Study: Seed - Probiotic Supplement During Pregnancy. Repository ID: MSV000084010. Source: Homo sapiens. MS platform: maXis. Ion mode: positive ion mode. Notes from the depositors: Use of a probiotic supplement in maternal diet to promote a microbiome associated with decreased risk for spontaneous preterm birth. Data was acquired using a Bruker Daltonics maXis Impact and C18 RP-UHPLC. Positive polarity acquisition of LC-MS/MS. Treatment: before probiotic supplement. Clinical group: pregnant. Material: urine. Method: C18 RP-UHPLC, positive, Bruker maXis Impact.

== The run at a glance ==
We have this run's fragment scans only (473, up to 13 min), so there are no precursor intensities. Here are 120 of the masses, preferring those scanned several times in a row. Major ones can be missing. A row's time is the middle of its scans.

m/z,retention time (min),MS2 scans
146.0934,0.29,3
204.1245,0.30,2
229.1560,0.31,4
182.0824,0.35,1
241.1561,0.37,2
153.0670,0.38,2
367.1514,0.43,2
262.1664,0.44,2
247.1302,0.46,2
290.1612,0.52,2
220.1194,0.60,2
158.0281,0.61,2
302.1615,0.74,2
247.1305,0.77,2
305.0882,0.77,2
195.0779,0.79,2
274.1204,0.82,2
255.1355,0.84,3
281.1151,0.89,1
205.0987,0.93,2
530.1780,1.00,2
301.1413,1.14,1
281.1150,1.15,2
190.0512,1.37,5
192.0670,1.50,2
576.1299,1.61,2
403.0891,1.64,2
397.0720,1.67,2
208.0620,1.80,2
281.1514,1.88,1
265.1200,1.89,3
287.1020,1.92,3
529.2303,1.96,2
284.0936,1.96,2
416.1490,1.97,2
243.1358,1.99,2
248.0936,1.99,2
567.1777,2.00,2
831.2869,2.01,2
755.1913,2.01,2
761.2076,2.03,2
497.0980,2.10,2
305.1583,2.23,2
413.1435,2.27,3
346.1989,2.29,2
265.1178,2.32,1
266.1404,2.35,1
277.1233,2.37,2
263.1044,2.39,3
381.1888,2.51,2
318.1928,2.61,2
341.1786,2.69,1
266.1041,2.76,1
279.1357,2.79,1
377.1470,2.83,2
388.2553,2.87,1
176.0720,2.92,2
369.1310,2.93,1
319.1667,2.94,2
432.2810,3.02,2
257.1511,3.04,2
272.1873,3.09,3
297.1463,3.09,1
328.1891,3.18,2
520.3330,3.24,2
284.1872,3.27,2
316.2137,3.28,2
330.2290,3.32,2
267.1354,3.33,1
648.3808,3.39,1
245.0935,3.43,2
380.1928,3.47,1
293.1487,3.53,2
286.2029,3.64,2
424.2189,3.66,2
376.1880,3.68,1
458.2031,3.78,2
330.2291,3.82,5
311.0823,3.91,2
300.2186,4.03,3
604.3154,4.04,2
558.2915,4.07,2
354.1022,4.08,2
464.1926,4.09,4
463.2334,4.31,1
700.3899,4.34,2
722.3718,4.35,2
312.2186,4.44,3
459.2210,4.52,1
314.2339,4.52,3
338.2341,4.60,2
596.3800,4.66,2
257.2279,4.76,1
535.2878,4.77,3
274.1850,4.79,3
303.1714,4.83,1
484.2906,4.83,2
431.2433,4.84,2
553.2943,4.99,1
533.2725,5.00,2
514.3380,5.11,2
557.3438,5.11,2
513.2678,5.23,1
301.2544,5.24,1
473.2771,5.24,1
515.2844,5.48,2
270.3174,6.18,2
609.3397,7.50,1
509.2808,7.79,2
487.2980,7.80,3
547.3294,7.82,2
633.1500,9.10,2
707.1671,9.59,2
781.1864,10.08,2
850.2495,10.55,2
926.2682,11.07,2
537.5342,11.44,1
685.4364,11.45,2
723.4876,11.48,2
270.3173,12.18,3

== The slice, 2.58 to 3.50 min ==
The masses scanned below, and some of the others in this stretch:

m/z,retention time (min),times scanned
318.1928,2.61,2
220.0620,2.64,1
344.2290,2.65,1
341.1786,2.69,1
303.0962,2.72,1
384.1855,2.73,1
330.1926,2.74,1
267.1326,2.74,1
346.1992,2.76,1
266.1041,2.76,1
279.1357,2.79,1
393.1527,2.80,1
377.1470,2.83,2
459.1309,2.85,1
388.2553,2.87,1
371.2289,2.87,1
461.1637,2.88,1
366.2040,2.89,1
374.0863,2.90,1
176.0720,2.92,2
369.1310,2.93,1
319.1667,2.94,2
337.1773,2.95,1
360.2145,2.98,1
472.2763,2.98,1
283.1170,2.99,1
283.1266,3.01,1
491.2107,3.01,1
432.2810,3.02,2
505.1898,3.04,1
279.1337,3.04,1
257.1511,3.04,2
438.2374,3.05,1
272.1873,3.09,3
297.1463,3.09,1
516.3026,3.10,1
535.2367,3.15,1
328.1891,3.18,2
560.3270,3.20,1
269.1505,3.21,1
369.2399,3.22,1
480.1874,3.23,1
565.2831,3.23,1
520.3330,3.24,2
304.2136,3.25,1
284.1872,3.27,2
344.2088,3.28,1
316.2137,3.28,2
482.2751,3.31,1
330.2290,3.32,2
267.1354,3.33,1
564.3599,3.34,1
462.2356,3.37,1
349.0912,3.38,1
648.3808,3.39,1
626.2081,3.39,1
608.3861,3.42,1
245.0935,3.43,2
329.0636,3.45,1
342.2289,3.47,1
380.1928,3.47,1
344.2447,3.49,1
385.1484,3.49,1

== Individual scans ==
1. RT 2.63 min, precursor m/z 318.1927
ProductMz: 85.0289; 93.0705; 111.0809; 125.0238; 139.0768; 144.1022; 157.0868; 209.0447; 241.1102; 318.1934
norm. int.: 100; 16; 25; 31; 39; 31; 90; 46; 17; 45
CAR 8:1;O2, C15H27NO6, [M+H]+; acylcarnitine by its class-specific fragments. The places of the oxygens and of any double bond are not determined.
Annotated peaks:
85.0289 C4H5O2+
93.0705 C7H9+
111.0809 C7H11O+
125.0238 C6H5O3+
139.0768 C8H11O2+
144.1022 C7H14NO2+
157.0868 C8H13O3+
318.1934 C15H28NO6+ (precursor)

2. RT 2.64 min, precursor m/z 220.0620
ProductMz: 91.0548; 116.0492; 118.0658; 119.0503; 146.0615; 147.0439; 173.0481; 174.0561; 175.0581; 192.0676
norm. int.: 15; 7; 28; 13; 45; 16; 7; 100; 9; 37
Ion C11H10NO4+, likely [M+H]+ of C11H9NO4; structure open.
Annotated peaks:
91.0548 C7H7+
116.0492 C8H6N+
118.0658 C8H8N+
119.0503 C8H7O+
146.0615 C9H8NO+ (C2H2O3 lost)
147.0439 C9H7O2+ (C2H3NO2 lost)
174.0561 C10H8NO2+ (CH2O2 lost)
192.0676 C10H10NO3+ (CO lost)
Structure candidates for C11H9NO4 [M+H]+, most likely first:
4-hydroxy-8-methoxyquinoline-2-carboxylic acid, COc1cccc2c(O)cc(C(=O)O)nc12 (0.40)
2-(8-hydroxy-4-oxo-1H-quinolin-2-yl)acetic acid, O=C(O)Cc1cc(=O)c2cccc(O)c2[nH]1 (0.04)
something else (0.56)

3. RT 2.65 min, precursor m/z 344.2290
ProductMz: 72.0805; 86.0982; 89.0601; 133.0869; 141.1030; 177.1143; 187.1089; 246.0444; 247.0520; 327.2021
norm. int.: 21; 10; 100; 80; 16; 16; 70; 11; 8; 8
Ion formula C14H34NO8+; adduct and structure open.
Annotated peaks:
89.0601 C4H9O2+
133.0869 C6H13O3+
177.1143 C8H17O4+
327.2021 C14H31O8+ (NH3 lost)

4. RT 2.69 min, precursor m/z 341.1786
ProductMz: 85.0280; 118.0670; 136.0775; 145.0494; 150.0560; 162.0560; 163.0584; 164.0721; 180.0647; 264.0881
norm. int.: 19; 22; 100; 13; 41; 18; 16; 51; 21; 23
Fragments with one fitting formula: 136.0775 C8H10NO+. No confident formula. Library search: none.

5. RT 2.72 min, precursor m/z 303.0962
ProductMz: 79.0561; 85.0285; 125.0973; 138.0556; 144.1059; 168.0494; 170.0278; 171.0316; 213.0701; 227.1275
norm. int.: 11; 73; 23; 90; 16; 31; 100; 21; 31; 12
Best ion formula, uncertain: C13H16N2NaO5+. This ion alone may not settle the call.

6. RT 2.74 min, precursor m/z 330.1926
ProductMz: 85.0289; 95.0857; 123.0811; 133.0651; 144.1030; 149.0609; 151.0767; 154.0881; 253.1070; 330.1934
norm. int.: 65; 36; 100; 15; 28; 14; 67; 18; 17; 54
Lipid: CAR 9:2;O2 (C16H27NO6, [M+H]+). Only the carbons, unsaturation and extra oxygens of the chain are known.
Annotated peaks:
85.0289 C4H5O2+
95.0857 C7H11+
123.0811 C8H11O+
133.0651 C9H9O+
144.1030 C7H14NO2+
149.0609 C9H9O2+
151.0767 C9H11O2+
154.0881 C8H12NO2+
253.1070 C13H17O5+
330.1934 C16H28NO6+ (precursor)

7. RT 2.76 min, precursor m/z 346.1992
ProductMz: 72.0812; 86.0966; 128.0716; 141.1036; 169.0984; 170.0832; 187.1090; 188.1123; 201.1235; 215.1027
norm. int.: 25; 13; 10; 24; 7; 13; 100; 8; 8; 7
[M+H]+ of C15H27N3O6; a weak lead is Asp-Val-Leu, CC(C)CC(NC(=O)C(NC(=O)C(N)CC(=O)O)C(C)C)C(=O)O or something close to it.
Annotated peaks:
72.0812 C4H10N+
86.0966 C5H12N+
128.0716 C6H10NO2+
141.1036 C7H13N2O+
169.0984 C8H13N2O2+
170.0832 C8H12NO3+
187.1090 C8H15N2O3+
201.1235 C9H17N2O3+
215.1027 C9H15N2O4+

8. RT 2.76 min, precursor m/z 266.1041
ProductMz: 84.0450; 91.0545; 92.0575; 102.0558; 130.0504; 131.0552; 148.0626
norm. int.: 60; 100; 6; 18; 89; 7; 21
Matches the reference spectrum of N-Phenylacetylglutamic acid. Formula C13H15NO5, ion [M+H]+, structure O=C(O)CCC(NC(=O)Cc1ccccc1)C(=O)O.
Annotated peaks:
84.0450 C4H6NO+
91.0545 C7H7+ benzyl/tropylium
102.0558 C4H8NO2+
130.0504 C5H8NO3+

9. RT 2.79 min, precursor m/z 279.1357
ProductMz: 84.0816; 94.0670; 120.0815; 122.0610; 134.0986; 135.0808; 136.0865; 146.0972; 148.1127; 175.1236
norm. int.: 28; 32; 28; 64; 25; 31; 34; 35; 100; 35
Fragments with one fitting formula: 148.1127 C10H14N+, 146.0972 C10H12N+, 120.0815 C8H10N+, 84.0816 C5H10N+. Tentative formulas, best first: C14H19N2O4+ 0.34. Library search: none.

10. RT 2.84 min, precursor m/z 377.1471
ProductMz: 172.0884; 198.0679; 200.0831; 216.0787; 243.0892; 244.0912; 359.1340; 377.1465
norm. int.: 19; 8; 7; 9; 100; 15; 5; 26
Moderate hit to Riboflavin, Cc1cc2nc3c(=O)[nH]c(=O)nc-3n(CC(O)C(O)C(O)CO)c2cc1C; C17H20N4O6 as [M+H]+. The formula is firmer than the structure.
Annotated peaks:
172.0884 C10H10N3+
198.0679 C11H8N3O+
200.0831 C11H10N3O+
377.1465 C17H21N4O6+ (precursor)

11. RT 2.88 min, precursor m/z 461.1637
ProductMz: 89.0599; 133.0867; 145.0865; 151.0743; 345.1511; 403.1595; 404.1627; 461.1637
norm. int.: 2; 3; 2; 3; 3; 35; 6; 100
Fragments with one fitting formula: 89.0599 C4H9O2+. Tentative formulas, best first: C22H30NaO7S+ 0.14. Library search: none.

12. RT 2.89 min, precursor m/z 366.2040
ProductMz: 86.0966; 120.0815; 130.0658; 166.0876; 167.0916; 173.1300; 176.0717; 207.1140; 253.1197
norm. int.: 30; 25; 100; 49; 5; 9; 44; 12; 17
[M+H]+ of C18H27N3O5; a weak lead is Leu-Ser-Phe, CC(C)CC(N)C(=O)NC(CO)C(=O)NC(Cc1ccccc1)C(=O)O or something close to it.
Annotated peaks:
86.0966 C5H12N+
120.0815 C8H10N+
130.0658 C9H8N+
166.0876 C9H12NO2+
173.1300 C8H17N2O2+
176.0717 C10H10NO2+
207.1140 C11H15N2O2+
253.1197 C12H17N2O4+
Structure candidates for C18H27N3O5 [M+H]+, most likely first:
Leu-Ser-Phe, CC(C)CC(N)C(=O)NC(CO)C(=O)NC(Cc1ccccc1)C(=O)O (0.15)
Ile-Ser-Phe, CCC(C)C(N)C(=O)NC(CO)C(=O)NC(Cc1ccccc1)C(=O)O (0.07)
something else (0.78)

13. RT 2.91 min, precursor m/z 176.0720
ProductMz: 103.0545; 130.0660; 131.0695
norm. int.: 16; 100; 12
Ion formula C10H10NO2+; adduct and structure open. Class: Indoles and derivatives.
Annotated peaks:
103.0545 C8H7+ (C2H3NO2 lost)
130.0660 C9H8N+ (CH2O2 lost)

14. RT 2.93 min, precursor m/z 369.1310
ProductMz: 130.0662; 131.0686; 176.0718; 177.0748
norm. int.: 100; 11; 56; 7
Ion C16H21N2O8+, likely [M+NH4]+ of C16H17NO8; structure open.
Annotated peaks:
130.0662 C9H8N+
176.0718 C10H10NO2+
Structure candidates for C16H17NO8 [M+NH4]+, most likely first:
O=C(O)Cc1cn(C2OC(C(=O)O)C(O)C(O)C2O)c2ccccc12 (in silico) (0.13)
Indolylacetylglucuronide, O=C(Cc1c[nH]c2ccccc12)OC1OC(C(=O)O)C(O)C(O)C1O (0.05)
something else (0.82)

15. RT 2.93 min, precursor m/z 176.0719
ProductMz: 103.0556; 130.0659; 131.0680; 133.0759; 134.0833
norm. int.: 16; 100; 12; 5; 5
Ion C10H10NO2+, likely [M+H]+ of C10H9NO2; structure open. Class: Indoles and derivatives.
Annotated peaks:
103.0556 C8H7+ (C2H3NO2 lost)
130.0659 C9H8N+ (CH2O2 lost)
Structure candidates for C10H9NO2 [M+H]+, most likely first:
Indole-3-acetic acid, O=C(O)Cc1c[nH]c2ccccc12 (0.38)
something else (0.62)

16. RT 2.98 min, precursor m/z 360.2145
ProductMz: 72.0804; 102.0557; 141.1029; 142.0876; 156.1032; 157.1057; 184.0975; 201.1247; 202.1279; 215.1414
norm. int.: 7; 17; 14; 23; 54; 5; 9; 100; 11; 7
Ion C16H30N3O6+, likely [M+H]+ of C16H29N3O6; structure open.
Annotated peaks:
72.0804 C4H10N+
102.0557 C4H8NO2+
141.1029 C7H13N2O+
142.0876 C7H12NO2+
156.1032 C8H14NO2+
184.0975 C9H14NO3+
201.1247 C9H17N2O3+
215.1414 C10H19N2O3+

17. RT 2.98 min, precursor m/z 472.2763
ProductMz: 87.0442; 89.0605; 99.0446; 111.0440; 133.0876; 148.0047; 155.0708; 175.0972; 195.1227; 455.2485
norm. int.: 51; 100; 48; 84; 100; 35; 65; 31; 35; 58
Ion formula C20H42NO11+; adduct and structure open.
Annotated peaks:
87.0442 C4H7O2+
89.0605 C4H9O2+
99.0446 C5H7O2+
111.0440 C6H7O2+
133.0876 C6H13O3+
155.0708 C8H11O3+
175.0972 C8H15O4+
195.1227 C8H19O5+
455.2485 C20H39O11+ (NH3 lost)

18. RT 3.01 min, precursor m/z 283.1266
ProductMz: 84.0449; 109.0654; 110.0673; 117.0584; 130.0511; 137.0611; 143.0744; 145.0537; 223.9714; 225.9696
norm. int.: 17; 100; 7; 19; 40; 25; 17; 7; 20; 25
Fragments with one fitting formula: 130.0511 C5H8NO3+, 84.0449 C4H6NO+. No confident formula. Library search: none.

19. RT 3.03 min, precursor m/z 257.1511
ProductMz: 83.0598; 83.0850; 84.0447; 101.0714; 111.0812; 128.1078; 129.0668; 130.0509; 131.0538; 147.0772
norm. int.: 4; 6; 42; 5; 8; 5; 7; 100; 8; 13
Ion C12H21N2O4+, likely [M+H]+ of C12H20N2O4; structure open. Class: Carboxylic acids and derivatives.
Annotated peaks:
83.0598 C4H7N2+
83.0850 C6H11+
84.0447 C4H6NO+
101.0714 C4H9N2O+
111.0812 C7H11O+
128.1078 C7H14NO+
129.0668 C5H9N2O2+
130.0509 C5H8NO3+
147.0772 C5H11N2O3+
Structure candidates for C12H20N2O4 [M+H]+, most likely first:
N(2)-[(2E)-3-methylhex-2-enoyl]-glutamine, CCCC(C)=CC(=O)NC(CCC(N)=O)C(=O)O (0.17)
5-amino-2-(hept-2-enoylamino)-5-oxopentanoic acid, CCCCC=CC(=O)NC(CCC(N)=O)C(=O)O (in silico) (0.06)
something else (0.77)

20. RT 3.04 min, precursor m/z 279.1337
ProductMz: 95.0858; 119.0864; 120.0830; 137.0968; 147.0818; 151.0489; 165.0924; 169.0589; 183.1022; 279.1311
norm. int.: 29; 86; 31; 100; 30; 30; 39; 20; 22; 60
Elutes with scan 19, and the two masses fit one molecule, C12H20N2O4, as [M+H]+ there and [M+Na]+ here. The ion is then C12H20N2NaO4+.
Annotated peaks:
95.0858 C7H11+
119.0864 C9H11+
137.0968 C9H13O+
147.0818 C10H11O+
151.0489 C5H8N2NaO2+
165.0924 C10H13O2+
169.0589 C5H10N2NaO3+
183.1022 C10H15O3+ (C2H5N2NaO lost)
279.1311 C12H20N2NaO4+ (precursor)

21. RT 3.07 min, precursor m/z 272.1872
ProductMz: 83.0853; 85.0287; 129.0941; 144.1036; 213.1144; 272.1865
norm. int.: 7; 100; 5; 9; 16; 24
CAR 7:1, C14H25NO4, [M+H]+; acylcarnitine by its class-specific fragments.
Annotated peaks:
83.0853 C6H11+
85.0287 C4H5O2+
144.1036 C7H14NO2+
213.1144 C11H17O4+ (C3H9N lost)
272.1865 C14H26NO4+ (precursor)

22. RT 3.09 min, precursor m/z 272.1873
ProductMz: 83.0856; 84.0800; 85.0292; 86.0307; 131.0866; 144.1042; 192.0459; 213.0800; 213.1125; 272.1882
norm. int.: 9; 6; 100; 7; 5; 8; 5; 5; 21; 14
acylcarnitine; CAR 7:1; C14H25NO4; [M+H]+. Double-bond position and branching are not determined.
Annotated peaks:
83.0856 C6H11+
85.0292 C4H5O2+
131.0866 C10H11+
213.1125 C11H17O4+ (C3H9N lost)
272.1882 C14H26NO4+ (precursor)

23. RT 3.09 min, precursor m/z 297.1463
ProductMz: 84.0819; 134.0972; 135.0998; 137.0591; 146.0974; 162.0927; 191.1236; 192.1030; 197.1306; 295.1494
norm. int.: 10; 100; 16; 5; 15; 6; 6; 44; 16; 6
Ion C14H21N2O5+, likely [M+H]+ of C14H20N2O5; structure open. Class: Carboxylic acids and derivatives.
Annotated peaks:
84.0819 C5H10N+
134.0972 C9H12N+
146.0974 C10H12N+
162.0927 C10H12NO+
192.1030 C11H14NO2+
197.1306 C10H17N2O2+
Structure candidates for C14H20N2O5 [M+H]+, most likely first:
CC(=O)NC(CCCCn1cccc1C(=O)CO)C(=O)O (in silico) (0.11)
CC(=O)NC(CCCCn1c(C=O)ccc1CO)C(=O)O (in silico) (0.03)
something else (0.86)

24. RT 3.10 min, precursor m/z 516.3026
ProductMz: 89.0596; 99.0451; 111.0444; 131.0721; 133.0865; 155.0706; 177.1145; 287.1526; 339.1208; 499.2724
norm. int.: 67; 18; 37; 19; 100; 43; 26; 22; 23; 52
Ion C22H46NO12+, likely [M+NH4]+ of C22H42O12; structure open.
Annotated peaks:
89.0596 C4H9O2+
99.0451 C5H7O2+
111.0444 C6H7O2+
131.0721 C6H11O3+
133.0865 C6H13O3+
155.0706 C8H11O3+
Structure candidates for C22H42O12 [M+NH4]+, most likely first:
OCCOCCOCCOCCOC1COC2C(OCCOCCOCCOCCO)COC12 (0.35)
O=C(CCCCC(=O)OCCOCCOCCOCCO)OCCOCCOCCOCCO (0.16)
something else (0.49)

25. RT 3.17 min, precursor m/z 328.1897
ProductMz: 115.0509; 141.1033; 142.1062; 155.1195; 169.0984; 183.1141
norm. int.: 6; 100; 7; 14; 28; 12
Fragments with one fitting formula: 155.1195 C8H15N2O+. Tentative formulas, best first: C15H26N3O5+ 0.09. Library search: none.

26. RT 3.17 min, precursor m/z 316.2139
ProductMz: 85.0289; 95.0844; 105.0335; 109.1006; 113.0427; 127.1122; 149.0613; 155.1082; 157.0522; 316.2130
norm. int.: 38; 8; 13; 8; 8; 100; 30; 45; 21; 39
Ion formula C16H30NO5+; adduct and structure open. Class: Fatty Acyls.
Annotated peaks:
85.0289 C4H5O2+
105.0335 C7H5O+
127.1122 C8H15O+
149.0613 C9H9O2+
155.1082 C9H15O2+
316.2130 C16H30NO5+ (precursor)

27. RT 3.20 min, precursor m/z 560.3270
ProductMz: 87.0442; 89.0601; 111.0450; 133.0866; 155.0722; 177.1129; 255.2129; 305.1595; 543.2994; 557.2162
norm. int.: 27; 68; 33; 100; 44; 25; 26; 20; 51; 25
Best ion formula, uncertain: C24H50NO13+. A better scan would help confirm this.
Annotated peaks:
87.0442 C4H7O2+
89.0601 C4H9O2+
111.0450 C6H7O2+
133.0866 C6H13O3+
155.0722 C8H11O3+
177.1129 C8H17O4+
255.2129 C19H27+
305.1595 C14H25O7+

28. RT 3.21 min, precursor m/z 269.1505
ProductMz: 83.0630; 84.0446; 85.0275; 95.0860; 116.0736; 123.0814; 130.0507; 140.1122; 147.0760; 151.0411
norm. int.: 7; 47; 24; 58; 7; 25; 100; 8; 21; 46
Ion C13H21N2O4+, likely [M+H]+ of C13H20N2O4; structure open. Class: Carboxylic acids and derivatives.
Annotated peaks:
84.0446 C4H6NO+
95.0860 C7H11+
123.0814 C8H11O+
130.0507 C5H8NO3+

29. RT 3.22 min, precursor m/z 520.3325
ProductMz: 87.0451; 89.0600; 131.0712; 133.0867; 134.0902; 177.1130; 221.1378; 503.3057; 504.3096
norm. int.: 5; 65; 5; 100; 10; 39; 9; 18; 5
undecaethylene glycol, C22H46O12, [M+NH4]+, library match (level 2). SMILES OCCOCCOCCOCCOCCOCCOCCOCCOCCOCCOCCO. (Organooxygen compounds).
Annotated peaks:
87.0451 C4H7O2+
89.0600 C4H9O2+ (piece *CCOCCO)
131.0712 C6H11O3+
133.0867 C6H13O3+ (piece *CCOCCOCCO)
177.1130 C8H17O4+ (piece *CCOCCOCCOCCO)

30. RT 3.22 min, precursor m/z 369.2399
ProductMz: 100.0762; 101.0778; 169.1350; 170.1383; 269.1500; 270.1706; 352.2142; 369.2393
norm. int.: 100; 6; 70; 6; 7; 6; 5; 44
Best ion formula, uncertain: C19H33N2O5+.
Annotated peaks:
100.0762 C5H10NO+
169.1350 C9H17N2O+
269.1500 C13H21N2O4+
270.1706 C14H24NO4+ (C5H9NO lost)
352.2142 C19H30NO5+ (NH3 lost)
369.2393 C19H33N2O5+ (precursor)

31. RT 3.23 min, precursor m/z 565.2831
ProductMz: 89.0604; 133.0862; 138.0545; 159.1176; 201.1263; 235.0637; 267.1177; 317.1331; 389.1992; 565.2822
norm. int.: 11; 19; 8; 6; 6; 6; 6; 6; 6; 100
Fragments with one fitting formula: 159.1176 C12H15+, 89.0604 C4H9O2+. No confident formula. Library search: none.

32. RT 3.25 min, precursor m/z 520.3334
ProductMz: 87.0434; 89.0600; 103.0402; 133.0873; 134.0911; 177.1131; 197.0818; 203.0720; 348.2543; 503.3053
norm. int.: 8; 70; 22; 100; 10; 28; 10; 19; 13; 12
C22H46O12, [M+NH4]+: undecaethylene glycol or an isomer (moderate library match). OCCOCCOCCOCCOCCOCCOCCOCCOCCOCCOCCO.
Annotated peaks:
89.0600 C4H9O2+
133.0873 C6H13O3+
177.1131 C8H17O4+

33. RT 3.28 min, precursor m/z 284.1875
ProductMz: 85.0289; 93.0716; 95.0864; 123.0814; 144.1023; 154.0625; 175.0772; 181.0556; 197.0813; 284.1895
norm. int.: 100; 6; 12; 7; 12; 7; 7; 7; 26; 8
Lipid: CAR 8:2 (C15H25NO4, [M+H]+).
Annotated peaks:
85.0289 C4H5O2+
95.0864 C7H11+
123.0814 C8H11O+
144.1023 C7H14NO2+
197.0813 C10H13O4+ (C5H13N lost)
284.1895 C15H26NO4+ (precursor)

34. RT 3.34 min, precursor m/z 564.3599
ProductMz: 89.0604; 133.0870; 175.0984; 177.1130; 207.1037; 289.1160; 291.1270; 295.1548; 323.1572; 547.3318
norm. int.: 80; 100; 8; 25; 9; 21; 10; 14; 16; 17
[M+NH4]+ of C24H50O13, probably dodecaethylene glycol, OCCOCCOCCOCCOCCOCCOCCOCCOCCOCCOCCOCCO. Class: Organooxygen compounds.
Annotated peaks:
89.0604 C4H9O2+ (piece *CCOCCO)
133.0870 C6H13O3+ (piece *CCOCCOCCO)
175.0984 C8H15O4+
177.1130 C8H17O4+ (piece *CCOCCOCCOCCO)
207.1037 C12H15O3+
289.1160 C9H21O10+
295.1548 C16H23O5+
Structure candidates for C24H50O13 [M+NH4]+, most likely first:
dodecaethylene glycol, OCCOCCOCCOCCOCCOCCOCCOCCOCCOCCOCCOCCO (0.82)
something else (0.18)

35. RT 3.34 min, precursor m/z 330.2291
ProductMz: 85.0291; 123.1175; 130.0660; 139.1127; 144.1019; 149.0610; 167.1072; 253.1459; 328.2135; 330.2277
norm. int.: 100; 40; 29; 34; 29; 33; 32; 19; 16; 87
Fragments are those of a acylcarnitine. Mass fits CAR 10:1;O, C17H31NO5, as [M+H]+. Only the carbons, unsaturation and extra oxygens of the chain are known.
Annotated peaks:
85.0291 C4H5O2+
123.1175 C9H15+
130.0660 C9H8N+
139.1127 C9H15O+
144.1019 C7H14NO2+
149.0610 C9H9O2+
167.1072 C10H15O2+
253.1459 C14H21O4+
330.2277 C17H32NO5+ (precursor)

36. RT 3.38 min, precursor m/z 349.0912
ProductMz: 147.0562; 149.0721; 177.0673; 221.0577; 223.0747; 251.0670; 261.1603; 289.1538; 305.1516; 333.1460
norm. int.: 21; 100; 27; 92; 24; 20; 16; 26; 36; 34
No confident formula. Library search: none.

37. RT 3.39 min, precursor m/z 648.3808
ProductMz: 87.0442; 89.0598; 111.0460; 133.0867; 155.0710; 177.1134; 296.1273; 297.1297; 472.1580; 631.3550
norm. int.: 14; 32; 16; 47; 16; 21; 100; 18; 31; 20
Ion C28H58NO15+, likely [M+NH4]+ of C28H54O15; structure open. A better scan would help confirm this.
Annotated peaks:
87.0442 C4H7O2+
89.0598 C4H9O2+
133.0867 C6H13O3+
155.0710 C8H11O3+
177.1134 C8H17O4+
296.1273 C15H20O6+•
631.3550 C28H55O15+ (NH3 lost)
Structure candidates for C28H54O15 [M+NH4]+, most likely first:
OCCOCCOCCOCCOCCOCCOC1COC2C(OCCOCCOCCOCCOCCO)COC12 (in silico) (0.10)
something else (0.90)

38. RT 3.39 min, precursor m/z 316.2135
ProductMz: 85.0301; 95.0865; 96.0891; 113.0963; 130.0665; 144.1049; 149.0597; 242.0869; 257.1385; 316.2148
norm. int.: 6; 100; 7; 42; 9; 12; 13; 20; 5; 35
Ion formula C16H30NO5+; adduct and structure open.
Annotated peaks:
95.0865 C7H11+
113.0963 C7H13O+
130.0665 C9H8N+
149.0597 C9H9O2+
257.1385 C13H21O5+ (C3H9N lost)
316.2148 C16H30NO5+ (precursor)

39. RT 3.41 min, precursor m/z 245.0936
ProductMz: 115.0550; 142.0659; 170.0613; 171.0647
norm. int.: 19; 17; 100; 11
Ion C13H13N2O3+, likely [M+H]+ of C13H12N2O3; structure open. Class: Carboxylic acids and derivatives.
Annotated peaks:
115.0550 C9H7+
142.0659 C10H8N+
170.0613 C11H8NO+ (C2H5NO2 lost)

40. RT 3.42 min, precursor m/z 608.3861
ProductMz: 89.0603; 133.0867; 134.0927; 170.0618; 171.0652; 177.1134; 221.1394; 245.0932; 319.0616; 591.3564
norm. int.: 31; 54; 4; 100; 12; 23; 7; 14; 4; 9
Ion formula C26H58NO14+; adduct and structure open. Class: Organooxygen compounds.
Annotated peaks:
89.0603 C4H9O2+
133.0867 C6H13O3+
170.0618 C11H8NO+
177.1134 C8H17O4+
221.1394 C10H21O5+

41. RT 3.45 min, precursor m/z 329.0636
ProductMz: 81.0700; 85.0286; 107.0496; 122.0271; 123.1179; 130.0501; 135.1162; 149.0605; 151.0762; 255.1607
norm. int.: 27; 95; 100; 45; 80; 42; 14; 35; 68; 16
Fragments with one fitting formula: 130.0501 C5H8NO3+, 123.1179 C9H15+, 85.0286 C4H5O2+, 81.0700 C6H9+. Tentative formulas, best first: C13H17N2O4S2+ 0.20. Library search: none.

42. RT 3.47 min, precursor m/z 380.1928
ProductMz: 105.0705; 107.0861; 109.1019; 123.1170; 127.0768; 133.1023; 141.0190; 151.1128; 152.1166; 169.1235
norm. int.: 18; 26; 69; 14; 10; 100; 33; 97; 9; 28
Ion C16H30NO9+, likely [M+NH4]+ of C16H26O9; structure open.
Annotated peaks:
105.0705 C8H9+
107.0861 C8H11+
109.1019 C8H13+
123.1170 C9H15+
127.0768 C7H11O2+
133.1023 C10H13+
141.0190 C6H5O4+
151.1128 C10H15O+
169.1235 C10H17O2+

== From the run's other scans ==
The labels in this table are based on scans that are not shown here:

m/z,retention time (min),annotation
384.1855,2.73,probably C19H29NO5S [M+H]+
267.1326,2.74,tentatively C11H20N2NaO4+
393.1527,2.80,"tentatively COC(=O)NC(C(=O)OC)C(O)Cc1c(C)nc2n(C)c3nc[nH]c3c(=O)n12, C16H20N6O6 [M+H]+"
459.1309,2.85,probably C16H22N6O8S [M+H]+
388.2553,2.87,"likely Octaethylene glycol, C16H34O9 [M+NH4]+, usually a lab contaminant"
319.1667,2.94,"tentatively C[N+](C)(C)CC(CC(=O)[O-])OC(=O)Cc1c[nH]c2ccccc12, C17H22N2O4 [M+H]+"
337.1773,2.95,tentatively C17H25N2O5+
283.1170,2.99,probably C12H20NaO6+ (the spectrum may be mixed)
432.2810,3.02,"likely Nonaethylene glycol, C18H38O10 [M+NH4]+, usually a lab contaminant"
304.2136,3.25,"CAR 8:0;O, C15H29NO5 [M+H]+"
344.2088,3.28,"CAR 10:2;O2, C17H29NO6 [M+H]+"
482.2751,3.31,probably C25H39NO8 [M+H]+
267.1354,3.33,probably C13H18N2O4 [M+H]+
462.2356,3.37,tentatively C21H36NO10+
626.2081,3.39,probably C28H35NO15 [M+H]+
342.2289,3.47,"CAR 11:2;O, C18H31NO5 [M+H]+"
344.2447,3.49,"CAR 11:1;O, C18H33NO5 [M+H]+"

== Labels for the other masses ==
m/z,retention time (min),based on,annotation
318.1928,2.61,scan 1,"CAR 8:1;O2, C15H27NO6 [M+H]+"
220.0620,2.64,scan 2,probably C11H9NO4 [M+H]+
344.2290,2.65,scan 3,C14H34NO8+
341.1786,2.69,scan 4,unassigned
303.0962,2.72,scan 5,tentatively C13H16N2NaO5+
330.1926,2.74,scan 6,"CAR 9:2;O2, C16H27NO6 [M+H]+"
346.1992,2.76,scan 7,"tentatively Asp-Val-Leu or an isomer, C15H27N3O6 [M+H]+"
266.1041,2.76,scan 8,"putatively N-Phenylacetylglutamic acid, C13H15NO5 [M+H]+"
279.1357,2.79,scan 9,unassigned
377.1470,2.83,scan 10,"tentatively Riboflavin or an isomer, C17H20N4O6 [M+H]+"
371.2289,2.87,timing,"probably [M+H]+ of the molecule that gives 388.2553 (likely Octaethylene glycol), usually a lab contaminant"
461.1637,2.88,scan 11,unassigned
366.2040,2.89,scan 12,"tentatively Leu-Ser-Phe or an isomer, C18H27N3O5 [M+H]+"
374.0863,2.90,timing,probably [M+Na]+ of the molecule that gives 369.1310 (C16H17NO8)
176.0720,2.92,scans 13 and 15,probably C10H9NO2 [M+H]+
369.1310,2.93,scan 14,probably C16H17NO8 [M+NH4]+
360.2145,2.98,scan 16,probably C16H29N3O6 [M+H]+
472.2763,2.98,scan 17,C20H42NO11+
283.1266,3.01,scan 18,unassigned
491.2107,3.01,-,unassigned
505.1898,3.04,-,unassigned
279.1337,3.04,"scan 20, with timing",probably [M+Na]+ of the molecule that gives 257.1511 (C12H20N2O4)
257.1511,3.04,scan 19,probably C12H20N2O4 [M+H]+
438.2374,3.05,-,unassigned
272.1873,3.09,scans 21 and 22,"CAR 7:1, C14H25NO4 [M+H]+"
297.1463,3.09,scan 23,probably C14H20N2O5 [M+H]+
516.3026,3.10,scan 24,probably C22H42O12 [M+NH4]+
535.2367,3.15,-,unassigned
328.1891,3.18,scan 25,unassigned
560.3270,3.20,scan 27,tentatively C24H50NO13+
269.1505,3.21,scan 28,probably C13H20N2O4 [M+H]+
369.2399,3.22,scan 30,tentatively C19H33N2O5+
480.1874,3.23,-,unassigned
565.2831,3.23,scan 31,unassigned
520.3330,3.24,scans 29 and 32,"putatively undecaethylene glycol, C22H46O12 [M+NH4]+, usually a lab contaminant"
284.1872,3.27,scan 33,"CAR 8:2, C15H25NO4 [M+H]+"
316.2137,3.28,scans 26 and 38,C16H30NO5+
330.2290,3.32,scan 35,"CAR 10:1;O, C17H31NO5 [M+H]+"
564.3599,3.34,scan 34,"likely dodecaethylene glycol, C24H50O13 [M+NH4]+, usually a lab contaminant"
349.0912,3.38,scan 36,unassigned
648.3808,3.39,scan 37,probably C28H54O15 [M+NH4]+
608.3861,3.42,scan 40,C26H58NO14+
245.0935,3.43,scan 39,probably C13H12N2O3 [M+H]+
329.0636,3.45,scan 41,unassigned
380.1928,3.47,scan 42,probably C16H26O9 [M+NH4]+
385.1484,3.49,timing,probably [M+Na]+ of the molecule that gives 380.1928 (C16H26O9)

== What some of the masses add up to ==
- At 2.87 min, 2 masses probably come from one molecule, likely Octaethylene glycol (C16H34O9), usually a lab contaminant: 388.2553 [M+NH4]+ and 371.2289 [M+H]+.
- At 2.93 min, 2 masses probably come from one molecule, C16H17NO8: 369.1310 [M+NH4]+ and 374.0863 [M+Na]+.
- At 3.04 min, 2 masses probably come from one molecule, C12H20N2O4: 257.1511 [M+H]+ and 279.1337 [M+Na]+.
- At 3.47 min, 2 masses probably come from one molecule, C16H26O9: 380.1928 [M+NH4]+ and 385.1484 [M+Na]+.